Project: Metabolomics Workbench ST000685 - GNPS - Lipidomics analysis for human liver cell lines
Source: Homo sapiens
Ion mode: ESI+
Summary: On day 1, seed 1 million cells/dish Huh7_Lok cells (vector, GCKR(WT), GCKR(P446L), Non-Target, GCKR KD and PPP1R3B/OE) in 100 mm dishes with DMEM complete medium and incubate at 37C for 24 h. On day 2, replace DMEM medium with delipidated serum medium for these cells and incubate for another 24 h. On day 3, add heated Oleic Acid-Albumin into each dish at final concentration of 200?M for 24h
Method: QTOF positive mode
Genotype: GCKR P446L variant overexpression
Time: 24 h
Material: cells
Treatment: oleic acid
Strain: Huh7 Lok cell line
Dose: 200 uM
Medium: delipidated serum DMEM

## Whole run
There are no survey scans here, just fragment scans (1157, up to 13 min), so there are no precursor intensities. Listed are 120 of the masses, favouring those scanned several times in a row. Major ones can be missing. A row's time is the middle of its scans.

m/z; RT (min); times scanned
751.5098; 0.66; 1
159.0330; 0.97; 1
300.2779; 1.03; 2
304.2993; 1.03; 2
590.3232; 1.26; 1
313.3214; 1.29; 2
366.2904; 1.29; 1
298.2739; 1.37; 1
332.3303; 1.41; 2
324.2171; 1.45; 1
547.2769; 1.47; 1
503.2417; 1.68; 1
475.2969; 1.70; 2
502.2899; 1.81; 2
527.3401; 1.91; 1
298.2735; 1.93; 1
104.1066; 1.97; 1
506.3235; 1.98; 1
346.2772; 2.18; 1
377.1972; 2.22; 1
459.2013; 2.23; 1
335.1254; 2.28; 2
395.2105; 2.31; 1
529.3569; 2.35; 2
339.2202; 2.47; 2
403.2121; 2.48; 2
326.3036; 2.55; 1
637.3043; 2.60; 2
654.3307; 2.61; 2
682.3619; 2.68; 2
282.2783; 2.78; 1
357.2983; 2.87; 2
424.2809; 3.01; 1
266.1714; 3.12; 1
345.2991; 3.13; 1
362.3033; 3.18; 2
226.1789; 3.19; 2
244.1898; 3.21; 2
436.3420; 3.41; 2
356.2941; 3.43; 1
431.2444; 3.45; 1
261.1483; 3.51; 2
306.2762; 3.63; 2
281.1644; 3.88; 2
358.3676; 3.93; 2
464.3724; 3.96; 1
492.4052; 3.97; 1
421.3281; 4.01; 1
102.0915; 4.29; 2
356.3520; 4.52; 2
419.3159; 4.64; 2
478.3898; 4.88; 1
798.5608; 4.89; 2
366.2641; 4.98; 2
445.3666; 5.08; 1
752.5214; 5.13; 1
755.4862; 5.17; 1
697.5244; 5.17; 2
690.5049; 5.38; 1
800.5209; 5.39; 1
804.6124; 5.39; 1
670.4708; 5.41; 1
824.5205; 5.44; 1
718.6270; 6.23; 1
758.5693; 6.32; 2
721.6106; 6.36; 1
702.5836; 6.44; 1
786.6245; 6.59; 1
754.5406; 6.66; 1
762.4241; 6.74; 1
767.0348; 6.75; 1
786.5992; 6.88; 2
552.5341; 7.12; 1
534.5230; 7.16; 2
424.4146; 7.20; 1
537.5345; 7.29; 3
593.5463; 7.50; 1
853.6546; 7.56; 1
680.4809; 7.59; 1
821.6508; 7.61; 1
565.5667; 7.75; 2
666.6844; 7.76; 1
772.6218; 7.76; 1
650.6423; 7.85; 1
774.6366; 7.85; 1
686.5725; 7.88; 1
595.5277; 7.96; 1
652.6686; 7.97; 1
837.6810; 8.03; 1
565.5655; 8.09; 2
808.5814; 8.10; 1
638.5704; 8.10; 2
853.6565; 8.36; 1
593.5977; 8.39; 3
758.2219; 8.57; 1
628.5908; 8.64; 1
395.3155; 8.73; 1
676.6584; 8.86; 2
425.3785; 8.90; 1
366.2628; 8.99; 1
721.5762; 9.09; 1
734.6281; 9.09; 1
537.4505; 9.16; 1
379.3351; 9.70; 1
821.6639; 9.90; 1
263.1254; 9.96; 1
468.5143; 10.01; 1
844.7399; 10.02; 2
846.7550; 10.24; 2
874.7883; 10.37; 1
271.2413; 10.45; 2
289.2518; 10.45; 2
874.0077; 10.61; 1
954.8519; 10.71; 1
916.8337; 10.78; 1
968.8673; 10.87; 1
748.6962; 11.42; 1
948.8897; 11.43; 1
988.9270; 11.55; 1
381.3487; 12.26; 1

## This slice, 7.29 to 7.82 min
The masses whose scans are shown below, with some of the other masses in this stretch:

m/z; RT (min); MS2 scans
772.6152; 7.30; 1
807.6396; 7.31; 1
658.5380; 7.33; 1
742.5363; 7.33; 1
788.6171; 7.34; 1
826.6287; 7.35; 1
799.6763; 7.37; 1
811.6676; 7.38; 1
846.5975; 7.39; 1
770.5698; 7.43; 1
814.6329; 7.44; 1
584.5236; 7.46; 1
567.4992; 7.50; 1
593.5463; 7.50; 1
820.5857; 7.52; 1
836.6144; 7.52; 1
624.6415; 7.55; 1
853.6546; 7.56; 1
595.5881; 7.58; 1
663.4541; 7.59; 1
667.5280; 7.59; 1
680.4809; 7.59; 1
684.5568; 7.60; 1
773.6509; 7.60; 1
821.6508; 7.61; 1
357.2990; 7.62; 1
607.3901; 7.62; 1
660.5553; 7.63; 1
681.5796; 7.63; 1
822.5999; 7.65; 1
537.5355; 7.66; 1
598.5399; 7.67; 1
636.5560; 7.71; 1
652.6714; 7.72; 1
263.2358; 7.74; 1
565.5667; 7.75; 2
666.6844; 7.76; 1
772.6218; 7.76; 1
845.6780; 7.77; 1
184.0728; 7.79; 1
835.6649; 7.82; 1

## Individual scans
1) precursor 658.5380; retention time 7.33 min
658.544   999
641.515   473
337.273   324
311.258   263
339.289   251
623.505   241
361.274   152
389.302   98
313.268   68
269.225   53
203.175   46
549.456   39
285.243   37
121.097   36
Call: Fragments are those of a diacylglycerol. Mass fits DG 38:6, C41H68O5, as [M+NH4]+.
Peak assignments: 658.544 C41H72NO5+ precursor; 641.515 C41H69O5+; 623.505 C41H67O4+; 389.302 C25H41O3+; 361.274 C23H37O3+; 339.289 C21H39O3+; 337.273 C21H37O3+; 311.258 C19H35O3+; 285.243 C17H33O3+; 269.225 C20H29+

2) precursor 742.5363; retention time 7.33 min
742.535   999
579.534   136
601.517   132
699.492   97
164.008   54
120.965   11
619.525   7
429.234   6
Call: A weak lead: PE 34:0, C39H78NO8P, [M+Na]+.
Peak assignments: 742.535 C39H78NNaO8P+ precursor; 699.492 C37H73NaO8P+; 619.525 C37H72NaO5+; 601.517 C37H70NaO4+; 429.234 C20H39NaO6P+; 164.008 C2H8NNaO4P+

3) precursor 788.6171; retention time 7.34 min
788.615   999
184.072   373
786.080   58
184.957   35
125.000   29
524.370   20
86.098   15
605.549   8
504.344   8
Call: Fragments are those of a phosphatidylcholine. Mass fits PC 36:1, C44H86NO8P, as [M+H]+. Only the total of carbons and double bonds is known.
Peak assignments: 788.615 C44H87NO8P+ precursor; 524.370 C26H55NO7P+; 184.072 C5H15NO4P+; 125.000 C2H6O4P+

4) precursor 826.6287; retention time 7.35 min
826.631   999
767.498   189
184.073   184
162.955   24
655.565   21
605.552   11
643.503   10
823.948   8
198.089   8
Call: Tentative composition C47H89NO8P+.

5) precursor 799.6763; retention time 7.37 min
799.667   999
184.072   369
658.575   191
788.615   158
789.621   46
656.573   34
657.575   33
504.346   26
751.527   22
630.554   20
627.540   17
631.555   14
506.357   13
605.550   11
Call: A weak lead: SM 41:2;O2, C46H91N2O6P, [M+H]+.
Peak assignments: 799.667 C46H92N2O6P+ precursor; 656.573 C39H79NO4P+; 630.554 C37H77NO4P+; 504.346 C26H51NO6P+; 184.072 C5H15NO4P+

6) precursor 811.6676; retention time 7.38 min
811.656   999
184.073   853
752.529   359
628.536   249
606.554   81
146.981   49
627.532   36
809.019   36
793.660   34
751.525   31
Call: [M+H]+ of SM 42:3;O2, C47H91N2O6P.
Peak assignments: 606.554 C35H77NO4P+; 184.073 C5H15NO4P+

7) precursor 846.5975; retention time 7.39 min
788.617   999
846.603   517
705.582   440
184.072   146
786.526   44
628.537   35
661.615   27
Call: Level 4: C49H85NO8P+.
Peak assignments: 846.603 C49H85NO8P+ precursor; 705.582 C47H77O4+; 184.072 C5H15NO4P+

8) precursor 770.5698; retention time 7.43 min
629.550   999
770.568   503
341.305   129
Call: Ion formula C43H81NO8P+; adduct and structure open. Class: Glycerophospholipids.
Peak assignments: 770.568 C43H81NO8P+ precursor; 629.550 C41H73O4+; 341.305 C21H41O3+

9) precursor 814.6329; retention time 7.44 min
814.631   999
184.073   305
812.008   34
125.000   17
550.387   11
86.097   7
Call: Level 3: PC 38:2 | C46H88NO8P | [M+H]+.
Peak assignments: 814.631 C46H89NO8P+ precursor; 184.073 C5H15NO4P+; 125.000 C2H6O4P+

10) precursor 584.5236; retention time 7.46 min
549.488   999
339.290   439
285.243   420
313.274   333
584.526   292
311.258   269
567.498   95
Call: diacylglycerol; DG 32:1; C35H66O5; [M+NH4]+.
Peak assignments: 584.526 C35H70NO5+ precursor; 567.498 C35H67O5+; 549.488 C35H65O4+; 339.290 C21H39O3+; 313.274 C19H37O3+; 311.258 C19H35O3+; 285.243 C17H33O3+

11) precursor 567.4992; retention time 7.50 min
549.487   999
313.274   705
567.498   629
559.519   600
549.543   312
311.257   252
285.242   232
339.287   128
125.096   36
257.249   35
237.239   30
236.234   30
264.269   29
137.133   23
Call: Comes out with scan 10, and the two masses fit one molecule, C35H66O5, as [M+NH4]+ there and [M+H]+ here. The ion is then C35H67O5+.
Peak assignments: 567.498 C35H67O5+ precursor; 549.487 C35H65O4+; 339.287 C21H39O3+; 313.274 C19H37O3+; 311.257 C19H35O3+; 285.242 C17H33O3+

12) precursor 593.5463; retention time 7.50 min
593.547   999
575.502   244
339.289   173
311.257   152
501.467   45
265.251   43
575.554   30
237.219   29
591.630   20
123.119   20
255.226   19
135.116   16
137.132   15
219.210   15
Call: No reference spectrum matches. Formula: undetermined. Small ions: 137.132 C10H17+, 135.116 C10H15+.

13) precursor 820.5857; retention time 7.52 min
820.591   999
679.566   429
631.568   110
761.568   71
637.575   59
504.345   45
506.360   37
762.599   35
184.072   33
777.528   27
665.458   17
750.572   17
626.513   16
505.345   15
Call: Level 4: C47H83NO8P+.
Peak assignments: 820.591 C47H83NO8P+ precursor; 679.566 C45H75O4+; 665.458 C38H66O7P+; 637.575 C40H77O5+; 631.568 C41H75O4+; 506.360 C26H53NO6P+; 504.345 C26H51NO6P+; 184.072 C5H15NO4P+

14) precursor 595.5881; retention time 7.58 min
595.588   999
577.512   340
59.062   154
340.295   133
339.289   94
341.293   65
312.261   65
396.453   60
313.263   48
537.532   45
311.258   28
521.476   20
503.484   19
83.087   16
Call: Reads as inorganic or metal-containing ion. This scan alone may not settle the call.

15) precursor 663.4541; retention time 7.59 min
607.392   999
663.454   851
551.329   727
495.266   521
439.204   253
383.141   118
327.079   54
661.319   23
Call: Putatively Tris(2,4-di-tert-butylphenyl)phosphate (C42H63O4P, [M+H]+): CC(C)(C)c1ccc(OP(=O)(Oc2ccc(C(C)(C)C)cc2C(C)(C)C)Oc2ccc(C(C)(C)C)cc2C(C)(C)C)c(C(C)(C)C)c1.
Peak assignments: 663.454 C42H64O4P+ precursor; 607.392 C38H56O4P+; 551.329 C34H48O4P+; 495.266 C30H40O4P+; 439.204 C26H32O4P+; 383.141 C22H24O4P+

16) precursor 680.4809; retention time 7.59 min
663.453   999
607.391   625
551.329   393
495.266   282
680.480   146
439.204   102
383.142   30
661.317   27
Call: Comes out with scan 15, and the two masses fit one molecule, C42H63O4P, as [M+H]+ there and [M+NH4]+ here. Likely Tris(2,4-di-tert-butylphenyl)phosphate, CC(C)(C)c1ccc(OP(=O)(Oc2ccc(C(C)(C)C)cc2C(C)(C)C)Oc2ccc(C(C)(C)C)cc2C(C)(C)C)c(C(C)(C)C)c1 (C42H63O4P, [M+NH4]+). Class: Organic phosphoric acids and derivatives.
Ranked candidates for C42H63O4P [M+NH4]+: 0.73 Tris(2,4-di-tert-butylphenyl)phosphate, CC(C)(C)c1ccc(OP(=O)(Oc2ccc(C(C)(C)C)cc2C(C)(C)C)Oc2ccc(C(C)(C)C)cc2C(C)(C)C)c(C(C)(C)C)c1; 0.04 tris(3,5-ditert-butylphenyl) phosphate, CC(C)(C)c1cc(OP(=O)(Oc2cc(C(C)(C)C)cc(C(C)(C)C)c2)Oc2cc(C(C)(C)C)cc(C(C)(C)C)c2)cc(C(C)(C)C)c1; 0.23 not listed
Peak assignments: 680.480 C42H67NO4P+ precursor; 663.453 C42H64O4P+; 607.391 C38H56O4P+; 551.329 C34H48O4P+; 495.266 C30H40O4P+; 439.204 C26H32O4P+

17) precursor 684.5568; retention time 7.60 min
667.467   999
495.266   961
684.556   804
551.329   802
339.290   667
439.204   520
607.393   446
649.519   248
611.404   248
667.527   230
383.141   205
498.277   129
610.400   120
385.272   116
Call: Level 3: DG 18:1_22:6 | C43H70O5 | [M+NH4]+.
Peak assignments: 684.556 C43H74NO5+ precursor; 667.527 C43H71O5+; 649.519 C43H69O4+; 385.272 C25H37O3+; 339.290 C21H39O3+

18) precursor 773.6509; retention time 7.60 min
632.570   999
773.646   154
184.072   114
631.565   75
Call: [M+H]+ of SM 39:1;O2, C44H89N2O6P.
Peak assignments: 773.646 C44H90N2O6P+ precursor; 632.570 C37H79NO4P+; 184.072 C5H15NO4P+

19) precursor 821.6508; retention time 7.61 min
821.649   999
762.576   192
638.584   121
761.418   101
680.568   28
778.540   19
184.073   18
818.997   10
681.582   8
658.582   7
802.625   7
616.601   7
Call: Ion C46H91N2NaO6P+, likely [M+Na]+ of C46H91N2O6P; structure open. Class: Sphingolipids.
Peak assignments: 821.649 C46H91N2NaO6P+ precursor; 762.576 C43H82NNaO6P+

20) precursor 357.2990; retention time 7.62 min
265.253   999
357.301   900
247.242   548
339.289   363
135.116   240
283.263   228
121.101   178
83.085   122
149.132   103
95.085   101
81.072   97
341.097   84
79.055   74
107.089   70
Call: [M+H]+ of MG 18:1, C21H40O4; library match, given at the level the spectrum supports. Compound class: monoacylglycerol.
Peak assignments: 357.301 C21H41O4+ precursor; 339.289 C21H39O3+; 283.263 C18H35O2+; 265.253 C18H33O+; 247.242 C18H31+; 149.132 C11H17+; 135.116 C10H15+; 121.101 C9H13+; 95.085 C7H11+; 83.085 C6H11+; 79.055 C6H7+

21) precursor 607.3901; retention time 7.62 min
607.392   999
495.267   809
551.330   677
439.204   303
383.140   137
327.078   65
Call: Ion C38H56O4P+, likely [M+H]+ of C38H55O4P; structure open. Class: Organic phosphoric acids and derivatives.
Ranked candidates for C38H55O4P [M+H]+: 0.16 CC(C)(C)c1ccc(OP(=O)(Oc2ccc(C(C)(C)C)cc2C(C)(C)C)Oc2ccc(C(C)(C)C)cc2C(C)(C)C)cc1 (in silico); 0.04 (2-tert-butylphenyl) bis(2,4-ditert-butylphenyl) phosphate, CC(C)(C)c1ccc(OP(=O)(Oc2ccccc2C(C)(C)C)Oc2ccc(C(C)(C)C)cc2C(C)(C)C)c(C(C)(C)C)c1; 0.80 not listed
Peak assignments: 607.392 C38H56O4P+ precursor; 551.330 C34H48O4P+; 495.267 C30H40O4P+; 439.204 C26H32O4P+; 383.140 C22H24O4P+

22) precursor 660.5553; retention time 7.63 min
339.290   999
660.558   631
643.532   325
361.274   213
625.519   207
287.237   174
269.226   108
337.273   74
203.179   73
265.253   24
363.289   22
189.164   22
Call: The fragments point to diacylglycerol: DG 18:1_20:4, C41H70O5, [M+NH4]+.
Peak assignments: 660.558 C41H74NO5+ precursor; 643.532 C41H71O5+; 625.519 C41H69O4+; 361.274 C23H37O3+; 339.290 C21H39O3+; 337.273 C21H37O3+; 287.237 C20H31O+; 269.226 C20H29+; 203.179 C15H23+

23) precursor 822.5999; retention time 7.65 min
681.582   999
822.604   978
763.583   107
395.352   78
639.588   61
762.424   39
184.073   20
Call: PE 42:5, C47H84NO8P, [M+H]+; phosphatidylethanolamine by its class-specific fragments.
Peak assignments: 822.604 C47H85NO8P+ precursor; 681.582 C45H77O4+; 639.588 C40H79O5+; 395.352 C25H47O3+

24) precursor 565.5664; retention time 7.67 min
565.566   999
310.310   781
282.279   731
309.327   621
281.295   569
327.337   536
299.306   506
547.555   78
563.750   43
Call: Tentatively N-[2-(hexadecanoylamino)ethyl]octadecanamide, CCCCCCCCCCCCCCCCCC(=O)NCCNC(=O)CCCCCCCCCCCCCCC or a related isomer (C36H72N2O2, [M+H]+). Class: Fatty Acyls.
Peak assignments: 565.566 C36H73N2O2+ precursor; 547.555 C36H71N2O+; 327.337 C20H43N2O+; 310.310 C20H40NO+; 309.327 C20H41N2+; 299.306 C18H39N2O+; 282.279 C18H36NO+; 281.295 C18H37N2+

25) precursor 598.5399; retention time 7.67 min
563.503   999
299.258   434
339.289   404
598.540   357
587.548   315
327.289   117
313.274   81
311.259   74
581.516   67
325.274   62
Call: Lipid: DG 15:0_18:1 (C36H68O5, [M+NH4]+). Double-bond positions are not determined.
Peak assignments: 598.540 C36H72NO5+ precursor; 581.516 C36H69O5+; 563.503 C36H67O4+; 339.289 C21H39O3+; 327.289 C20H39O3+; 325.274 C20H37O3+; 313.274 C19H37O3+; 311.259 C19H35O3+; 299.258 C18H35O3+

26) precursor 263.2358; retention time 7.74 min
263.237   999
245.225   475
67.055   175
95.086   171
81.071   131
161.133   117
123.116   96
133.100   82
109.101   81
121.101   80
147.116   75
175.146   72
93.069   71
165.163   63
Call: Ion formula C18H31O+; adduct and structure open.
Peak assignments: 263.237 C18H31O+ precursor; 245.225 C18H29+; 175.146 C13H19+; 165.163 C12H21+; 161.133 C12H17+; 147.116 C11H15+; 133.100 C10H13+; 123.116 C9H15+; 121.101 C9H13+; 109.101 C8H13+; 95.086 C7H11+; 93.069 C7H9+; 81.071 C6H9+

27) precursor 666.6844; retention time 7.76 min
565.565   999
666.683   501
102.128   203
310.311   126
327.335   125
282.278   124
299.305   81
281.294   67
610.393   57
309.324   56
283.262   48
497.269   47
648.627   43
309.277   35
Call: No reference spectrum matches. Formula candidates: C42H88N3O2+ 0.19. Small ions: 102.128 C6H16N+.

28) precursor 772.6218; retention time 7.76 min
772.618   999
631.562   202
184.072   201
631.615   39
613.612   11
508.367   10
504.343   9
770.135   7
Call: ether phosphatidylcholine; PC O-36:2; C44H86NO7P; [M+H]+.
Peak assignments: 772.618 C44H87NO7P+ precursor; 631.615 C39H84O3P+; 631.562 C41H75O4+; 613.612 C39H81O4+; 504.343 C26H51NO6P+; 184.072 C5H15NO4P+

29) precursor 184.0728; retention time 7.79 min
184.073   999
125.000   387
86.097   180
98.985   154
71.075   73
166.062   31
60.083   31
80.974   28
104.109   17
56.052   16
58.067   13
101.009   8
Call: Ion formula C5H15NO4P+; adduct and structure open.
Peak assignments: 184.073 C5H15NO4P+ precursor; 166.062 C5H13NO3P+; 125.000 C2H6O4P+; 98.985 H4O4P+; 86.097 C5H12N+; 80.974 H2O3P+

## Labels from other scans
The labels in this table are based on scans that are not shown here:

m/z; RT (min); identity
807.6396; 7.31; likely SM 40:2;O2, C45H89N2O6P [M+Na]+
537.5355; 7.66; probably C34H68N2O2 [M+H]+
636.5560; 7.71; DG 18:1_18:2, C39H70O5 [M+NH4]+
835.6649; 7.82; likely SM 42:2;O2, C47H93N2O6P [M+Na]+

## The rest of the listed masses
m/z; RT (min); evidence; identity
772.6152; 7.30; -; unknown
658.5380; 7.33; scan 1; DG 38:6, C41H68O5 [M+NH4]+
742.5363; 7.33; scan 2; tentatively PE 34:0, C39H78NO8P [M+Na]+
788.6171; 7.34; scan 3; PC 36:1, C44H86NO8P [M+H]+
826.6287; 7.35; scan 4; tentatively C47H89NO8P+
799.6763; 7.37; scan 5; tentatively SM 41:2;O2, C46H91N2O6P [M+H]+
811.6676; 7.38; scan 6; SM 42:3;O2, C47H91N2O6P [M+H]+
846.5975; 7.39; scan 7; C49H85NO8P+
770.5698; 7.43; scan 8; C43H81NO8P+
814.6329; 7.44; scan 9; PC 38:2, C46H88NO8P [M+H]+
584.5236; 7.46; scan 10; DG 32:1, C35H66O5 [M+NH4]+
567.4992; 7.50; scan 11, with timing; probably [M+H]+ of the molecule that gives 584.5236 (DG 32:1)
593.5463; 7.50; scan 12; unknown
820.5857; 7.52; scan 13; C47H83NO8P+
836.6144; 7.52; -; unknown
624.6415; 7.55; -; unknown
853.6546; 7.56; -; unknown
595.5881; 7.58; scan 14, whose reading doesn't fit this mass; unknown
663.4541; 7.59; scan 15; putatively Tris(2,4-di-tert-butylphenyl)phosphate, C42H63O4P [M+H]+, usually a lab contaminant
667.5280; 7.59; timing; probably [M+H]+ of the molecule that gives 684.5568 (DG 18:1_22:6)
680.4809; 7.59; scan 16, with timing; probably [M+NH4]+ of the molecule that gives 663.4541 (putatively Tris(2,4-di-tert-butylphenyl)phosphate), usually a lab contaminant
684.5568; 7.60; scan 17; DG 18:1_22:6, C43H70O5 [M+NH4]+
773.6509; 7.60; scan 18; SM 39:1;O2, C44H89N2O6P [M+H]+
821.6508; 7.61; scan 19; probably C46H91N2O6P [M+Na]+
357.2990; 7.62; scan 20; putatively MG 18:1, C21H40O4 [M+H]+
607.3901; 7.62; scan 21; probably C38H55O4P [M+H]+
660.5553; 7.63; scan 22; DG 18:1_20:4, C41H70O5 [M+NH4]+
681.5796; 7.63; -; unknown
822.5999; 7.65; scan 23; PE 42:5, C47H84NO8P [M+H]+
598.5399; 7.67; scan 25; DG 15:0_18:1, C36H68O5 [M+NH4]+
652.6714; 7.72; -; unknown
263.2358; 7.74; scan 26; C18H31O+
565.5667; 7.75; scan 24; tentatively N-[2-(hexadecanoylamino)ethyl]octadecanamide or an isomer, C36H72N2O2 [M+H]+, usually a lab contaminant
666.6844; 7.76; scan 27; unknown
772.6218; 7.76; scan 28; PC O-36:2, C44H86NO7P [M+H]+
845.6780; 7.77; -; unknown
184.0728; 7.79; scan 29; C5H15NO4P+

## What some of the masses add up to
- At 7.46 min, 2 masses probably come from one molecule, DG 32:1 (C35H66O5): 584.5236 [M+NH4]+ and 567.4992 [M+H]+.
- At 7.59 min, 2 masses probably come from one molecule, putatively Tris(2,4-di-tert-butylphenyl)phosphate (C42H63O4P), usually a lab contaminant: 663.4541 [M+H]+ and 680.4809 [M+NH4]+.
- At 7.60 min, 2 masses probably come from one molecule, DG 18:1_22:6 (C43H70O5): 684.5568 [M+NH4]+ and 667.5280 [M+H]+.